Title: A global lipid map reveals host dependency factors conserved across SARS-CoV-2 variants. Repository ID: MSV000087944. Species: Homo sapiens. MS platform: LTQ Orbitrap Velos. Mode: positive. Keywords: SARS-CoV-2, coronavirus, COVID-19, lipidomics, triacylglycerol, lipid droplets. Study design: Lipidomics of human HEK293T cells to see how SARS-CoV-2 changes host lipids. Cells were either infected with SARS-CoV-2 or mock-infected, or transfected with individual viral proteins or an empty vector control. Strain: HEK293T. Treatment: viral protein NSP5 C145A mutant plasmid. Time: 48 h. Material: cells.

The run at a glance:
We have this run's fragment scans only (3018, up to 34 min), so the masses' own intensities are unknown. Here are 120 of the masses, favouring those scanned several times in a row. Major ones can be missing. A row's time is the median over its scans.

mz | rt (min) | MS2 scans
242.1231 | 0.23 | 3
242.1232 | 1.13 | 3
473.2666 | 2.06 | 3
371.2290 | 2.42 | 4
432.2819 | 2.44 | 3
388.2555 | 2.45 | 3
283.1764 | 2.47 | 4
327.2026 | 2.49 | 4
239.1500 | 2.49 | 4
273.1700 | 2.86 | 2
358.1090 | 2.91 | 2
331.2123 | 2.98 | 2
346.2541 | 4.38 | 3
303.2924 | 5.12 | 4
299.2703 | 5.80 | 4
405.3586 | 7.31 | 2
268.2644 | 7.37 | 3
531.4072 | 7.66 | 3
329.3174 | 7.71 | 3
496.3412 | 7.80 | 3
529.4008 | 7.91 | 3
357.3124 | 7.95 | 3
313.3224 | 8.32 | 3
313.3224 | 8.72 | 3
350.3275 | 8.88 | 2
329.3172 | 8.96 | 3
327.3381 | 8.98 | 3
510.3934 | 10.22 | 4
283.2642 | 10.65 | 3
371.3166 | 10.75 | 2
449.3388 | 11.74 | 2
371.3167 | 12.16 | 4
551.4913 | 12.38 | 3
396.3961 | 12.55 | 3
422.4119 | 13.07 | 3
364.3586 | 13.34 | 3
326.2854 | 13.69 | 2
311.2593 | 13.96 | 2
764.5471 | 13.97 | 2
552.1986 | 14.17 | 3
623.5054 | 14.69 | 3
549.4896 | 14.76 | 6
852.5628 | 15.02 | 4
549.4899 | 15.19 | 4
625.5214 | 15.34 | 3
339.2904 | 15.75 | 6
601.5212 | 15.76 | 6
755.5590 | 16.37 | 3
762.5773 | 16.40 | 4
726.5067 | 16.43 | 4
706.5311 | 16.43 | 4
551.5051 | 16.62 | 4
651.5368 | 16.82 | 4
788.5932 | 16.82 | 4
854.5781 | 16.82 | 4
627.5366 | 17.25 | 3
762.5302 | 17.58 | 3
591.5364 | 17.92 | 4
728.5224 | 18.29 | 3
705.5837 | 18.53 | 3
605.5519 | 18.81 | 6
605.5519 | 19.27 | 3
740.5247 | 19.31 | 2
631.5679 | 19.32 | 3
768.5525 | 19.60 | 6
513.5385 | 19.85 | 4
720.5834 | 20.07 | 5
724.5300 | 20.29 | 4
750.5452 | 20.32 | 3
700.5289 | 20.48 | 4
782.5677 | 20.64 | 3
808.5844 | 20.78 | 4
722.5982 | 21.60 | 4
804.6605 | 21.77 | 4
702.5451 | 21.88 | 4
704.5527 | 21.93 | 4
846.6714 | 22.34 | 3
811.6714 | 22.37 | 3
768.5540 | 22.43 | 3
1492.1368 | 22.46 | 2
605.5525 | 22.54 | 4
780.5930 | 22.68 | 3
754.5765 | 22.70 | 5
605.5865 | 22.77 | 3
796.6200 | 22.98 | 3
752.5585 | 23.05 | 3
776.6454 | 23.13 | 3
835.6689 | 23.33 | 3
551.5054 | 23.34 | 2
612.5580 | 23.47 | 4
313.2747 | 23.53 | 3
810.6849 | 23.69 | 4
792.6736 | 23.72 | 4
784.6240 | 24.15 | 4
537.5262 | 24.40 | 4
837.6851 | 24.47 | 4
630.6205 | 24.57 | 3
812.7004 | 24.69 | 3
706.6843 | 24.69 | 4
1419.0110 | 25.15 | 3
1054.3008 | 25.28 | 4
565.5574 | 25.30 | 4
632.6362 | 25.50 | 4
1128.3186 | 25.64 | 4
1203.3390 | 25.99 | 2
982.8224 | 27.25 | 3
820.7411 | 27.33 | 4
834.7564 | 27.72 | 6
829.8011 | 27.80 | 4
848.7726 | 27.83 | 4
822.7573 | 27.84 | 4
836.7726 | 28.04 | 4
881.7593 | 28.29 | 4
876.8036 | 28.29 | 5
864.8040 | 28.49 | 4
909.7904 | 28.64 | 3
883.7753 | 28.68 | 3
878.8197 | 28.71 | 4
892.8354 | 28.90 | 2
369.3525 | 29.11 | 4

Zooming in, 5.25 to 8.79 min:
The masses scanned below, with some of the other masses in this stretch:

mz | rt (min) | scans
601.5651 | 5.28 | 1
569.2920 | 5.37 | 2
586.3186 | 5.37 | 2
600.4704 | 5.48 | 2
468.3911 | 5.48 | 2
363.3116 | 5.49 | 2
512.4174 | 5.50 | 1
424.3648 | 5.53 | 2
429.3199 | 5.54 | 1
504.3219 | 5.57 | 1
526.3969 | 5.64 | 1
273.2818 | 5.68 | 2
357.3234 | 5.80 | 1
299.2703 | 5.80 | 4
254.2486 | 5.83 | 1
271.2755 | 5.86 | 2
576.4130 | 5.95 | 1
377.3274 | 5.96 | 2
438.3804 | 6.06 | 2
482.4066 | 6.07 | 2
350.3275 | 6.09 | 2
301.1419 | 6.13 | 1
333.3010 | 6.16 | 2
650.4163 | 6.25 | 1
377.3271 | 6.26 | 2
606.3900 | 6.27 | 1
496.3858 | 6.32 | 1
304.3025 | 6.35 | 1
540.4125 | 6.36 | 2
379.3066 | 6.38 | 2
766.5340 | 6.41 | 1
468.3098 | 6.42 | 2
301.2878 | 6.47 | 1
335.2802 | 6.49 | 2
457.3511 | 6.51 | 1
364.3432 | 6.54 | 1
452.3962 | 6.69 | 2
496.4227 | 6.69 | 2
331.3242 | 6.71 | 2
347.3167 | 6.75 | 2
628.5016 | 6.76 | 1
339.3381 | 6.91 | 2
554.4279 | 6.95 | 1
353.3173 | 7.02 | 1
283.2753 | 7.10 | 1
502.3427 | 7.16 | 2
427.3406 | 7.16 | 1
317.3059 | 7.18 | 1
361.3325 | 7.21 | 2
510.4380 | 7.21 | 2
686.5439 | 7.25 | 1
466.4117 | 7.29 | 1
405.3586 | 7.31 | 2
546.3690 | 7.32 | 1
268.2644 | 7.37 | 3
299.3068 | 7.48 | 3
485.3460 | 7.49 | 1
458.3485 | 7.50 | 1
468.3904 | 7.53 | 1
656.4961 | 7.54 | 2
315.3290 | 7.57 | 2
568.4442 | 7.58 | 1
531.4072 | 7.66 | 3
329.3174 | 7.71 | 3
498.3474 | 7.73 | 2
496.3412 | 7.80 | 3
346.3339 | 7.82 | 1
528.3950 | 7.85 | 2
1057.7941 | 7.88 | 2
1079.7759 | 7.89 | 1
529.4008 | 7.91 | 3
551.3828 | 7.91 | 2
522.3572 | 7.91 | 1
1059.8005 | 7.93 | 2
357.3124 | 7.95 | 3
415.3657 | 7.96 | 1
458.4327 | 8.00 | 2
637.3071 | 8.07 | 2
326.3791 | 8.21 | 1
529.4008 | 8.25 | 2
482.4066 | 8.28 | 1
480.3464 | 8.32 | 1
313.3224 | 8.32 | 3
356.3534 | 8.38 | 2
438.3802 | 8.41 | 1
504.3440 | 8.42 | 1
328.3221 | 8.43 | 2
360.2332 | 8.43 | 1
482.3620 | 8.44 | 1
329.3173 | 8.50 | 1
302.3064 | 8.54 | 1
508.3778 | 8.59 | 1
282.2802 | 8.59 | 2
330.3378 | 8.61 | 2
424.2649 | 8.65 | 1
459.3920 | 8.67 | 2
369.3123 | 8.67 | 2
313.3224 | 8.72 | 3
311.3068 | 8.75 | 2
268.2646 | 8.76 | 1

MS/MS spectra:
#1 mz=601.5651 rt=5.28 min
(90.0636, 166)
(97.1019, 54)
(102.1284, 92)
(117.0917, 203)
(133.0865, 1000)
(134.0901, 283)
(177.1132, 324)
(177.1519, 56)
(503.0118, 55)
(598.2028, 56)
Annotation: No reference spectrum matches. No confident formula. Small ions: 133.0865 C6H13O3+, 117.0917 C6H13O2+, 102.1284 C6H16N+, 97.1019 C7H13+. Possible markers: 133.0865 (polyethylene glycol unit).

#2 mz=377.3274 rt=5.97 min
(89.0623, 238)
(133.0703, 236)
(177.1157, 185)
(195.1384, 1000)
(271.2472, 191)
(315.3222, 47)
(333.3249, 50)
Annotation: Ion C21H45O5+, likely [M+H]+ of C21H44O5; structure open. This scan alone may not settle the call. Estimated probability 0.92.
Fragment ions:
  195.1384: C12H19O2+
Structure candidates for C21H44O5 [M+H]+, most likely first:
  2-[2-[2-(2-tridecoxyethoxy)ethoxy]ethoxy]ethanol, CCCCCCCCCCCCCOCCOCCOCCOCCO (0.41)
  2-[2-[2-[2-(11-methyldodecoxy)ethoxy]ethoxy]ethoxy]ethanol, CC(C)CCCCCCCCCCOCCOCCOCCOCCO (0.05)
  other (0.54)

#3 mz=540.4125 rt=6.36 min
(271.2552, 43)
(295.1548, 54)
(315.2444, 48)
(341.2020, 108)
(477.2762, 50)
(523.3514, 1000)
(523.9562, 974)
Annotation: Composition C27H58NO9+; not identified further. This scan alone may not settle the call. Much of the strong signal is not assigned to this ion.

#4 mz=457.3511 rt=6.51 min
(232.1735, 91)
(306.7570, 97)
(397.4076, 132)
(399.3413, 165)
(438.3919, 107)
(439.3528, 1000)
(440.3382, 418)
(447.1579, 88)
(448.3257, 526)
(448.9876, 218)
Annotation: Best ion formula, uncertain: C24H50NaO6+. This ion alone may not settle the call. Much of the strong signal is not assigned to this ion.

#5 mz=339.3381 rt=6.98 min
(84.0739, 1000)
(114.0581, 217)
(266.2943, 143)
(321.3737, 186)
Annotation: Best ion formula, uncertain: C21H43N2O+. This scan alone may not settle the call. Much of the strong signal is not assigned to this ion.

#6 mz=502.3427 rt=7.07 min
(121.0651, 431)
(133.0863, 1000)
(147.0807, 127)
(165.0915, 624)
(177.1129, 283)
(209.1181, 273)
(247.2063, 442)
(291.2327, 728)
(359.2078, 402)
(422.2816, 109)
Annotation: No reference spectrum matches. No confident formula. Small ions: 165.0915 C10H13O2+, 147.0807 C10H11O+, 133.0863 C6H13O3+, 121.0651 C8H9O+. Possible markers: 133.0863 (polyethylene glycol unit).

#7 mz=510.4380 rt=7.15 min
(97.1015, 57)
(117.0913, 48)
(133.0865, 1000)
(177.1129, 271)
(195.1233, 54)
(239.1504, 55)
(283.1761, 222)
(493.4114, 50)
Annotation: Tentatively CCCCCCCCCCCCCCCOCCOCCOCCOCCOCCOCCO or a related isomer (C27H56O7, [M+NH4]+). Estimated probability 0.53.
Fragment ions:
  97.1015: C7H13+
  117.0913: C6H13O2+
  195.1233: C8H19O5+
  239.1504: C10H23O6+
  283.1761: C12H27O7+
  493.4114: C27H57O7+
Structure candidates for C27H56O7 [M+NH4]+, most likely first:
  CCCCCCCCCCCCCCCOCCOCCOCCOCCOCCOCCO (0.27)
  other (0.73)

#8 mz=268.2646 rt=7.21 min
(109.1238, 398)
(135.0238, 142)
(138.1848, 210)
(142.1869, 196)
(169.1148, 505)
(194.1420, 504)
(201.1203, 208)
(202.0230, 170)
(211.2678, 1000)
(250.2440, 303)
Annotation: Best ion formula, uncertain: C17H34NO+. This scan alone may not settle the call. Much of the strong signal is not assigned to this ion.

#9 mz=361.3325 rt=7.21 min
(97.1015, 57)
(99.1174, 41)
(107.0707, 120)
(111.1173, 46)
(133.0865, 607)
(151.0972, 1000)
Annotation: Tentatively 2-[2-(2-pentadecoxyethoxy)ethoxy]ethanol, CCCCCCCCCCCCCCCOCCOCCOCCO or a related isomer (C21H44O4, [M+H]+). Estimated probability 0.52. Likely class: Organooxygen compounds.
Fragment ions:
  97.1015: C7H13+
  99.1174: C7H15+
  107.0707: C4H11O3+
  111.1173: C8H15+
  151.0972: C6H15O4+
Structure candidates for C21H44O4 [M+H]+, most likely first:
  2-[2-(2-pentadecoxyethoxy)ethoxy]ethanol, CCCCCCCCCCCCCCCOCCOCCOCCO (0.40)
  other (0.60)

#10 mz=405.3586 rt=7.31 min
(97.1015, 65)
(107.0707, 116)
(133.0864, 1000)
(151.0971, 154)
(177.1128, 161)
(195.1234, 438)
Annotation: Ion C23H49O5+, likely [M+H]+ of C23H48O5; structure open. Estimated probability 0.99. Likely class: Organooxygen compounds.
Fragment ions:
  97.1015: C7H13+
  107.0707: C4H11O3+
  151.0971: C6H15O4+
  195.1234: C8H19O5+

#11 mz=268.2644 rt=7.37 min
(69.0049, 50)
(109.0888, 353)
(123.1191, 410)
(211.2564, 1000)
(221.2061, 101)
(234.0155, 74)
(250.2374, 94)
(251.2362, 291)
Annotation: Best ion formula, uncertain: C17H34NO+. This scan alone may not settle the call. Much of the strong signal is not assigned to this ion.

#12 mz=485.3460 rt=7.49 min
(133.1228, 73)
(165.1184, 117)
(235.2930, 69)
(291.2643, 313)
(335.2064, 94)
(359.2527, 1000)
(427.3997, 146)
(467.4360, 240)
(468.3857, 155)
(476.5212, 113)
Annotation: Best ion formula, uncertain: C25H50NaO7+. This ion alone may not settle the call.

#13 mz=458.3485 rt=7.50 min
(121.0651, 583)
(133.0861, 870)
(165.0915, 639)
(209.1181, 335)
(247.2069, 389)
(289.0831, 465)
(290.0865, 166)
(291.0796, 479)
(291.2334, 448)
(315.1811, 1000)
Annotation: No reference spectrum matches. Candidate ion formulas, none certain: C25H48NO6+ 0.57. Under C25H48NO6+: fragment formulas: 315.1811 C16H27O6+, 247.2069 C17H27O+, 209.1181 C12H17O3+, 165.0915 C10H13O2+, 121.0651 C8H9O+.

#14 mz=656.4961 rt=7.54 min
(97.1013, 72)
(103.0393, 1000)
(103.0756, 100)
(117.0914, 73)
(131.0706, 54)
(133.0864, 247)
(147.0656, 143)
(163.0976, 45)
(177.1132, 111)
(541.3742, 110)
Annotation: Best ion formula, uncertain: C33H70NO11+. Estimated probability 0.59.
Fragment ions:
  97.1013: C7H13+
  103.0393: C4H7O3+
  103.0756: C5H11O2+
  117.0914: C6H13O2+
  131.0706: C6H11O3+
  133.0864: C6H13O3+
  147.0656: C6H11O4+
  163.0976: C7H15O4+
  177.1132: C8H17O4+

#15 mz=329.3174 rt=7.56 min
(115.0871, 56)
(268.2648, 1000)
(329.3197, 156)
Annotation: Composition C19H41N2O2+; not identified further. Estimated probability 0.91.
Fragment ions:
  115.0871: C5H11N2O+
  268.2648: C17H34NO+
  329.3197: C19H41N2O2+ precursor
Structure candidates for C19H40N2O2 [M+H]+, most likely first:
  N,N-dimethyl-3-(tetradecanoylamino)propan-1-amine oxide, CCCCCCCCCCCCCC(=O)NCCC[N+](C)(C)[O-] (0.20)
  other (0.80)

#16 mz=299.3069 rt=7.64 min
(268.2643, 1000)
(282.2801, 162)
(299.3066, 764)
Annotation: Ion C18H39N2O+, likely [M+H]+ of C18H38N2O; structure open. Estimated probability 1.00.
Fragment ions:
  268.2643: C17H34NO+
  282.2801: C18H36NO+
  299.3066: C18H39N2O+ precursor
Structure candidates for C18H38N2O [M+H]+, most likely first:
  N-[3-(methylamino)propyl]tetradecanamide, CCCCCCCCCCCCCC(=O)NCCCNC (0.44)
  other (0.56)

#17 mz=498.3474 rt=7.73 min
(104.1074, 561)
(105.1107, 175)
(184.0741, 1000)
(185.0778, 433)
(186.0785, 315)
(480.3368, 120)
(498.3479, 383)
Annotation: Best ion formula, uncertain: C24H51NO7P+. What was isolated is the M+2 isotope of that ion. Estimated probability 0.74.

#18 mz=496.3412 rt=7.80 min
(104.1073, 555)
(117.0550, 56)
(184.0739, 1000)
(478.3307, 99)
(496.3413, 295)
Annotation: LPC 16:0, C24H50NO7P, [M+H]+; lysophosphatidylcholine by its class-specific fragments.
Fragment ions:
  104.1073: C5H14NO+
  117.0550: C5H9O3+
  184.0739: C5H15NO4P+
  478.3307: C24H49NO6P+
  496.3413: C24H51NO7P+ precursor

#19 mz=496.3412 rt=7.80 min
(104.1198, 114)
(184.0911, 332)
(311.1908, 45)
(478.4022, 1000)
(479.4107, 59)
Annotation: Best ion formula, uncertain: C24H51NO7P+. Much of the strong signal is not assigned to this ion.

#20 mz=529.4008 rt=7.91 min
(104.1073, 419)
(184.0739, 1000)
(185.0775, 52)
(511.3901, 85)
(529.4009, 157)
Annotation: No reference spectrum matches. Candidate ion formulas, none certain: C32H53N2O4+ 0.83. Top candidate: [M+H]+ of C32H52N2O4. Under C32H53N2O4+: assigned ions: 511.3901 C32H51N2O3+, 104.1073 C5H14NO+.

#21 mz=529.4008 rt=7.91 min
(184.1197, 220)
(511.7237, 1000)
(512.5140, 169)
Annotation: Best ion formula, uncertain: C32H53N2O4+. This scan alone may not settle the call. Much of the strong signal is not assigned to this ion.

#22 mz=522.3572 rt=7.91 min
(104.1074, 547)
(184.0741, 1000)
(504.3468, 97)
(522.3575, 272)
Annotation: lysophosphatidylcholine; LPC 18:1; C26H52NO7P; [M+H]+.
Fragment ions:
  104.1074: C5H14NO+
  184.0741: C5H15NO4P+
  504.3468: C26H51NO6P+
  522.3575: C26H53NO7P+ precursor

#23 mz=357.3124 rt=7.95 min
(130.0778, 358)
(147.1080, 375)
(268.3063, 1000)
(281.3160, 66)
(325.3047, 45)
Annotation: Composition C20H41N2O3+; not identified further. This scan alone may not settle the call.

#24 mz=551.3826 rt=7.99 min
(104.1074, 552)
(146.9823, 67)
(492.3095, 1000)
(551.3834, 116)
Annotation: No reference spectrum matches. No confident formula. Neutral losses: C3H9N to 492.3095. Small ions: 104.1074 C5H14NO+. Possible markers: 104.1074 (choline).

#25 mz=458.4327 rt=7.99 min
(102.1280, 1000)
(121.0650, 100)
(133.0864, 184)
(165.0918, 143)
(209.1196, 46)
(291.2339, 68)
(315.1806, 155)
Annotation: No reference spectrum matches. Candidate ion formulas, none certain: C26H56N3O3+ 0.22. Small ions: 165.0918 C10H13O2+, 133.0864 C6H13O3+, 121.0650 C8H9O+, 102.1280 C6H16N+. Possible markers: 133.0864 (polyethylene glycol unit).

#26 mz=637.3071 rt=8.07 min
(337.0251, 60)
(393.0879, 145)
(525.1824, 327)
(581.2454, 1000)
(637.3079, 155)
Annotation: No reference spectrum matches. Candidate ion formulas, none certain: C33H51O8P2+ 0.38. Neutral losses: C4H8 to 581.2454.

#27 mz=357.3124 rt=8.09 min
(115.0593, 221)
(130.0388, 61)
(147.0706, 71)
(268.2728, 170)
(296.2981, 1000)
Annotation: Composition C20H41N2O3+; not identified further. This scan alone may not settle the call. Much of the strong signal is not assigned to this ion.

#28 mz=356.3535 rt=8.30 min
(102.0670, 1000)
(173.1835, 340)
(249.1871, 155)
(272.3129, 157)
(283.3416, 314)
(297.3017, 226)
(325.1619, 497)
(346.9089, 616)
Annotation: Composition C22H46NO2+; not identified further.

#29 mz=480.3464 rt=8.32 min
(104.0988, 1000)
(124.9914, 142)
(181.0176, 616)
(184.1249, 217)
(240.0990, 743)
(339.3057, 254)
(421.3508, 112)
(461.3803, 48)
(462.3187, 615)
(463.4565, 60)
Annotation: Best ion formula, uncertain: C24H51NO6P+.

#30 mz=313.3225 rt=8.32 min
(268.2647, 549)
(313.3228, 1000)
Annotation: Ion C19H41N2O+, likely [M+H]+ of C19H40N2O; structure open. This scan alone may not settle the call. Estimated probability 0.83.
Fragment ions:
  268.2647: C17H34NO+
  313.3228: C19H41N2O+ precursor
Structure candidates for C19H40N2O [M+H]+, most likely first:
  N-[3-(dimethylamino)propyl]tetradecanamide, CCCCCCCCCCCCCC(=O)NCCCN(C)C (0.39)
  N-[3-(dimethylamino)propyl]-2-hexyloctanamide, CCCCCCC(CCCCCC)C(=O)NCCCN(C)C (0.05)
  N-[2-(dimethylamino)ethyl]-N-methyltetradecanamide, CCCCCCCCCCCCCC(=O)N(C)CCN(C)C (0.04)
  N-[2-(dimethylamino)ethyl]pentadecanamide, CCCCCCCCCCCCCCC(=O)NCCN(C)C (0.04)
  other (0.48)

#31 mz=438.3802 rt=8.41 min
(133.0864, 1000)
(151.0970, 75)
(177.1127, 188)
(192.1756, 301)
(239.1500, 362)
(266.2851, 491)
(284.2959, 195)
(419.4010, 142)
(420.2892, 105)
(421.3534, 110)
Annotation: Best ion formula, uncertain: C23H52NO6+. Estimated probability 0.80.
Fragment ions:
  151.0970: C6H15O4+
  192.1756: C13H22N+
  239.1500: C10H23O6+
  421.3534: C23H49O6+

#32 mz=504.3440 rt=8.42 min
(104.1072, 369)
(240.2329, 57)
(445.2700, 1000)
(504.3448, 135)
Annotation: A weak lead: LPC O-16:0, C24H52NO6P, [M+Na]+. Estimated probability 0.63.
Fragment ions:
  104.1072: C5H14NO+
  240.2329: C15H30NO+
  445.2700: C21H43NaO6P+
  504.3448: C24H52NNaO6P+ precursor

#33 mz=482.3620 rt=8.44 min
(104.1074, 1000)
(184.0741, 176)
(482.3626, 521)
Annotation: Comes out with scan 32, and the two masses fit one molecule, C24H52NO6P, as [M+Na]+ there and [M+H]+ here. Likely the lipid LPC O-16:0 (C24H52NO6P, [M+H]+). Estimated probability 0.84.
Fragment ions:
  104.1074: C5H14NO+
  184.0741: C5H15NO4P+
  482.3626: C24H53NO6P+ precursor

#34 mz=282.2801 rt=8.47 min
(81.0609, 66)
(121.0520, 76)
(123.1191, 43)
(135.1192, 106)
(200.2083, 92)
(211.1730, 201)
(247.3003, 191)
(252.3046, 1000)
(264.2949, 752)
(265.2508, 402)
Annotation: Best ion formula, uncertain: C18H36NO+. This scan alone may not settle the call. Much of the strong signal is not assigned to this ion.

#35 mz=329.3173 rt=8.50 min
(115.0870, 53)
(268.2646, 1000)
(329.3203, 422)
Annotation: Best ion formula, uncertain: C19H41N2O2+. Estimated probability 0.87.
Fragment ions:
  115.0870: C5H11N2O+
  268.2646: C17H34NO+
  329.3203: C19H41N2O2+ precursor
Structure candidates for C19H40N2O2 [M+H]+, most likely first:
  N,N-dimethyl-3-(tetradecanoylamino)propan-1-amine oxide, CCCCCCCCCCCCCC(=O)NCCC[N+](C)(C)[O-] (0.27)
  other (0.73)

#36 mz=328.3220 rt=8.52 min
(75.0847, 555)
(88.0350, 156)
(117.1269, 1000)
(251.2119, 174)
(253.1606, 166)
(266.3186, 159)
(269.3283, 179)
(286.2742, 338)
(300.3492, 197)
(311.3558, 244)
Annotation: Best ion formula, uncertain: C20H42NO2+. Much of the strong signal is not assigned to this ion.

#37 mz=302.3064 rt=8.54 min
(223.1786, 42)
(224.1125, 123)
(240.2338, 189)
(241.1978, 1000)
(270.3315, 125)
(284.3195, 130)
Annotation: Composition C18H40NO2+; not identified further. Much of the strong signal is not assigned to this ion.

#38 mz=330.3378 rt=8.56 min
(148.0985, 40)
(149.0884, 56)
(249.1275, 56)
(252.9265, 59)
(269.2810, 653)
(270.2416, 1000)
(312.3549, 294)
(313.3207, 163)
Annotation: Best ion formula, uncertain: C20H44NO2+. Much of the strong signal is not assigned to this ion.

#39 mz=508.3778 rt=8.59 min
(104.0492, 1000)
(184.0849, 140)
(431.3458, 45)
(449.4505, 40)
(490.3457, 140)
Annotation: Best ion formula, uncertain: C26H55NO6P+. Estimated probability 0.61.
Fragment ions:
  104.0492: C7H6N+

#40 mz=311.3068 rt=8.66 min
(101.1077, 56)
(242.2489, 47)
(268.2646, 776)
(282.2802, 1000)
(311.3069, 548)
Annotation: Ion C19H39N2O+, likely [M+H]+ of C19H38N2O; structure open. Estimated probability 0.85.
Fragment ions:
  101.1077: C5H13N2+
  242.2489: C15H32NO+
  268.2646: C17H34NO+
  282.2802: C18H36NO+
  311.3069: C19H39N2O+ precursor

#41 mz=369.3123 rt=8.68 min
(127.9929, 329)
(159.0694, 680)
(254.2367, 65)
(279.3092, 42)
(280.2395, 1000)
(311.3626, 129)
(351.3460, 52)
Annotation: Best ion formula, uncertain: C21H41N2O3+.

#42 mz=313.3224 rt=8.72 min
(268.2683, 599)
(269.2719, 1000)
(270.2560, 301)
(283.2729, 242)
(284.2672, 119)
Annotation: Ion C19H41N2O+, likely [M+H]+ of C19H40N2O; structure open.

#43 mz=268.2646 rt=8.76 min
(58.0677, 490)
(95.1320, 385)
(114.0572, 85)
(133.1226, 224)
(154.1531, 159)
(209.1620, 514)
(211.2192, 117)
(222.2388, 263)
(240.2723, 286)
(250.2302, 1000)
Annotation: Best ion formula, uncertain: C17H34NO+. Much of the strong signal is not assigned to this ion.

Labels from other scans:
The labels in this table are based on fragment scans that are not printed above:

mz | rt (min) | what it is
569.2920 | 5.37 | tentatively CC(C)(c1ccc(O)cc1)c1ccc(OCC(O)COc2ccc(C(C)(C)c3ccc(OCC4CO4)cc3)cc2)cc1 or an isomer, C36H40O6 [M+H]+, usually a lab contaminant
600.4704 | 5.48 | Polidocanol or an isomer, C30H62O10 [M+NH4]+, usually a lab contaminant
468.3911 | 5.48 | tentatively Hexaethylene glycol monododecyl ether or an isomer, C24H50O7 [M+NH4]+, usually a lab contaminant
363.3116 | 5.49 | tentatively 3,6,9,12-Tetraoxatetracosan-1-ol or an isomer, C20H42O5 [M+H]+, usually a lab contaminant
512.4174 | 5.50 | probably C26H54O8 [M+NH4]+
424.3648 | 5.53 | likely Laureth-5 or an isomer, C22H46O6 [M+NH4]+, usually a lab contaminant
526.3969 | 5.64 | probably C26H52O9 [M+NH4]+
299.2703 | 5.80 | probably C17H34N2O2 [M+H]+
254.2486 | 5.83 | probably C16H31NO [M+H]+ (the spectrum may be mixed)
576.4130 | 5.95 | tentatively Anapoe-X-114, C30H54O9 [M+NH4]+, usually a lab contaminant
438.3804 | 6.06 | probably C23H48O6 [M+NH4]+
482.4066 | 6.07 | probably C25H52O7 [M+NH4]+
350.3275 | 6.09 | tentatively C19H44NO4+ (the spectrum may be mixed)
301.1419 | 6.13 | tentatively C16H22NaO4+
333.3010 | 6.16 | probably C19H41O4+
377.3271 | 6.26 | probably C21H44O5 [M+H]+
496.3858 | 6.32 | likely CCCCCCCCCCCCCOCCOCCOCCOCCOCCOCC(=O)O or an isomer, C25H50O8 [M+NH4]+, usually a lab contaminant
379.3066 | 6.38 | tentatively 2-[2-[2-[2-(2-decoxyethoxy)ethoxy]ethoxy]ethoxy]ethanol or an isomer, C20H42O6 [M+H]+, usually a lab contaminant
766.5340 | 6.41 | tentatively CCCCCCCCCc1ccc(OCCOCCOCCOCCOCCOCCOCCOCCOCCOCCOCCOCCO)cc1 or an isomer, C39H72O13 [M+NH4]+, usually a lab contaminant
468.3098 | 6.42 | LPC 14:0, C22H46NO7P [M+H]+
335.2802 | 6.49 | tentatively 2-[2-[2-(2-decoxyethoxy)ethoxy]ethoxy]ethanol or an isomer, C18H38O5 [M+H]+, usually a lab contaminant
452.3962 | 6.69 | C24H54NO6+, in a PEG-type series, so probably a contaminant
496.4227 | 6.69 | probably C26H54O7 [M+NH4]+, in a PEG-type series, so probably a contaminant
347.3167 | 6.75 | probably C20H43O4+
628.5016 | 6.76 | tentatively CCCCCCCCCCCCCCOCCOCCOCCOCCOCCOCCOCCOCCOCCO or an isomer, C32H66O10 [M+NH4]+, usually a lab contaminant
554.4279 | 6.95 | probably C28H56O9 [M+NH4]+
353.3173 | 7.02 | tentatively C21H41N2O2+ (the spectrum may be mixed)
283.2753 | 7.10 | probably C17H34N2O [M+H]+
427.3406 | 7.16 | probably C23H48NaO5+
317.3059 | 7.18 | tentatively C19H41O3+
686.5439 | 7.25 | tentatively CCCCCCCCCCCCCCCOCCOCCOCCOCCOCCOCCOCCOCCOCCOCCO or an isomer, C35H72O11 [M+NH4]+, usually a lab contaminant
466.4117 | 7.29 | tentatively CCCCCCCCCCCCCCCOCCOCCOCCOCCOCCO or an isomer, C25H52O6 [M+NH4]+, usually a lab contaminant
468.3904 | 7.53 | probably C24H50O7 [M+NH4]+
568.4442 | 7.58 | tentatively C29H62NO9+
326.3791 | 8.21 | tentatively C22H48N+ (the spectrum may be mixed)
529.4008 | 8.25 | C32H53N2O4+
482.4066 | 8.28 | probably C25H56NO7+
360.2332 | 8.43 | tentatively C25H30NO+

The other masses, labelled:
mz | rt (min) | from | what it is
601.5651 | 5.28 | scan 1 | unlabelled
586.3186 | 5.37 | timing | probably [M+NH4]+ of the molecule that gives 569.2920 (C36H40O6), usually a lab contaminant
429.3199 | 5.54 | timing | probably [M+Na]+ of the molecule that gives 424.3648 (likely Laureth-5 or an isomer), usually a lab contaminant
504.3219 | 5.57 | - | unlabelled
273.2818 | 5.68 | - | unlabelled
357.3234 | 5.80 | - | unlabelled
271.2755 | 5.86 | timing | probably [M+NH4]+ of the molecule that gives 254.2486 (C16H31NO)
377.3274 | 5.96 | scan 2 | probably C21H44O5 [M+H]+
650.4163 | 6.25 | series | likely a PEG-type polymer or detergent, one of a series 44.026 Da apart in neutral mass
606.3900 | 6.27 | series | likely a PEG-type polymer or detergent, one of a series 44.026 Da apart in neutral mass
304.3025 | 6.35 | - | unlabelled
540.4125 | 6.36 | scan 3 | probably C27H58NO9+ (the spectrum may be mixed)
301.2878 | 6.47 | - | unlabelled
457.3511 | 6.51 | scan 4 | tentatively C24H50NaO6+ (the spectrum may be mixed)
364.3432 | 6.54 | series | likely a PEG-type polymer or detergent, one of a series 44.026 Da apart in neutral mass
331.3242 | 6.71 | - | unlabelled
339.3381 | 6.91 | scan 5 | tentatively C21H43N2O+ (the spectrum may be mixed)
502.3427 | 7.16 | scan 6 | unlabelled
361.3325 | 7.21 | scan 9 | tentatively 2-[2-(2-pentadecoxyethoxy)ethoxy]ethanol or an isomer, C21H44O4 [M+H]+, usually a lab contaminant
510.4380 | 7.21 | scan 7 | tentatively CCCCCCCCCCCCCCCOCCOCCOCCOCCOCCOCCO or an isomer, C27H56O7 [M+NH4]+, usually a lab contaminant
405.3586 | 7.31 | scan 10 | probably C23H48O5 [M+H]+
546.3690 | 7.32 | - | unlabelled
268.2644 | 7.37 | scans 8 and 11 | tentatively C17H34NO+ (the spectrum may be mixed)
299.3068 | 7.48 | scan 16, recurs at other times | probably C18H38N2O [M+H]+ (perhaps background, or a peak's tail)
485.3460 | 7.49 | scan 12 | tentatively C25H50NaO7+
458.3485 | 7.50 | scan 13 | unlabelled
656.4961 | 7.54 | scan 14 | tentatively C33H70NO11+
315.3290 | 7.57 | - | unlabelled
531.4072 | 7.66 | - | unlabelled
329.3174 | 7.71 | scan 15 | C19H41N2O2+
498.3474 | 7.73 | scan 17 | perhaps an isotope peak of C24H51NO7P+
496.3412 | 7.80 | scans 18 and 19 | LPC 16:0, C24H50NO7P [M+H]+
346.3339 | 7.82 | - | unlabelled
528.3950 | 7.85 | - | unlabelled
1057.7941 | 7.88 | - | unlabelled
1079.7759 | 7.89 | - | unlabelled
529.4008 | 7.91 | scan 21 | tentatively C32H53N2O4+ (the spectrum may be mixed)
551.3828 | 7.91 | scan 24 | unlabelled
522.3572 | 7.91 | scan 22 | LPC 18:1, C26H52NO7P [M+H]+
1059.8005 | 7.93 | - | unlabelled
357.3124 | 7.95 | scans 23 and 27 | probably C20H41N2O3+
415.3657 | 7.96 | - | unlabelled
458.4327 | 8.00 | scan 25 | unlabelled
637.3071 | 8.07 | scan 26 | unlabelled
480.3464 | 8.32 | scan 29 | tentatively C24H51NO6P+
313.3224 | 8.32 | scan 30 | probably C19H40N2O [M+H]+
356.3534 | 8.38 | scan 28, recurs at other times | probably C22H46NO2+ (perhaps background, or a peak's tail)
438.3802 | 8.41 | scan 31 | tentatively C23H52NO6+
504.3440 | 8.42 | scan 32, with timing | probably [M+Na]+ of the molecule that gives 482.3620 (likely LPC O-16:0)
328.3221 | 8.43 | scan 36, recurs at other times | tentatively C20H42NO2+ (the spectrum may be mixed) (perhaps background, or a peak's tail)
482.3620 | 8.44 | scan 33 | likely LPC O-16:0, C24H52NO6P [M+H]+
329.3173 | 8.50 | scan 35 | tentatively C19H41N2O2+
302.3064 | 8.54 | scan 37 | probably C18H40NO2+ (the spectrum may be mixed)
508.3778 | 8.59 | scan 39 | tentatively C26H55NO6P+
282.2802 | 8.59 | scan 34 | tentatively C18H36NO+ (the spectrum may be mixed)
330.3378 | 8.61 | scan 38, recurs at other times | tentatively C20H44NO2+ (the spectrum may be mixed) (perhaps background, or a peak's tail)
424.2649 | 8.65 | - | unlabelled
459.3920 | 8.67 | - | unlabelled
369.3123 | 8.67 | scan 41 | tentatively C21H41N2O3+
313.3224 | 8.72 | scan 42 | probably C19H40N2O [M+H]+
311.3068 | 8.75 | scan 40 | probably C19H38N2O [M+H]+
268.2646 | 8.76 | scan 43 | tentatively C17H34NO+ (the spectrum may be mixed)

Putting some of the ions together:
- At 5.37 min, 2 masses probably come from one molecule, tentatively CC(C)(c1ccc(O)cc1)c1ccc(OCC(O)COc2ccc(C(C)(C)c3ccc(OCC4CO4)cc3)cc2)cc1 or an isomer (C36H40O6), usually a lab contaminant: 569.2920 [M+H]+ and 586.3186 [M+NH4]+.
- At 5.53 min, 2 masses probably come from one molecule, likely Laureth-5 or an isomer (C22H46O6), usually a lab contaminant: 424.3648 [M+NH4]+ and 429.3199 [M+Na]+.
- At 5.83 min, 2 masses probably come from one molecule, C16H31NO: 254.2486 [M+H]+ and 271.2755 [M+NH4]+.
- At 8.44 min, 2 masses probably come from one molecule, likely LPC O-16:0 (C24H52NO6P): 482.3620 [M+H]+ and 504.3440 [M+Na]+.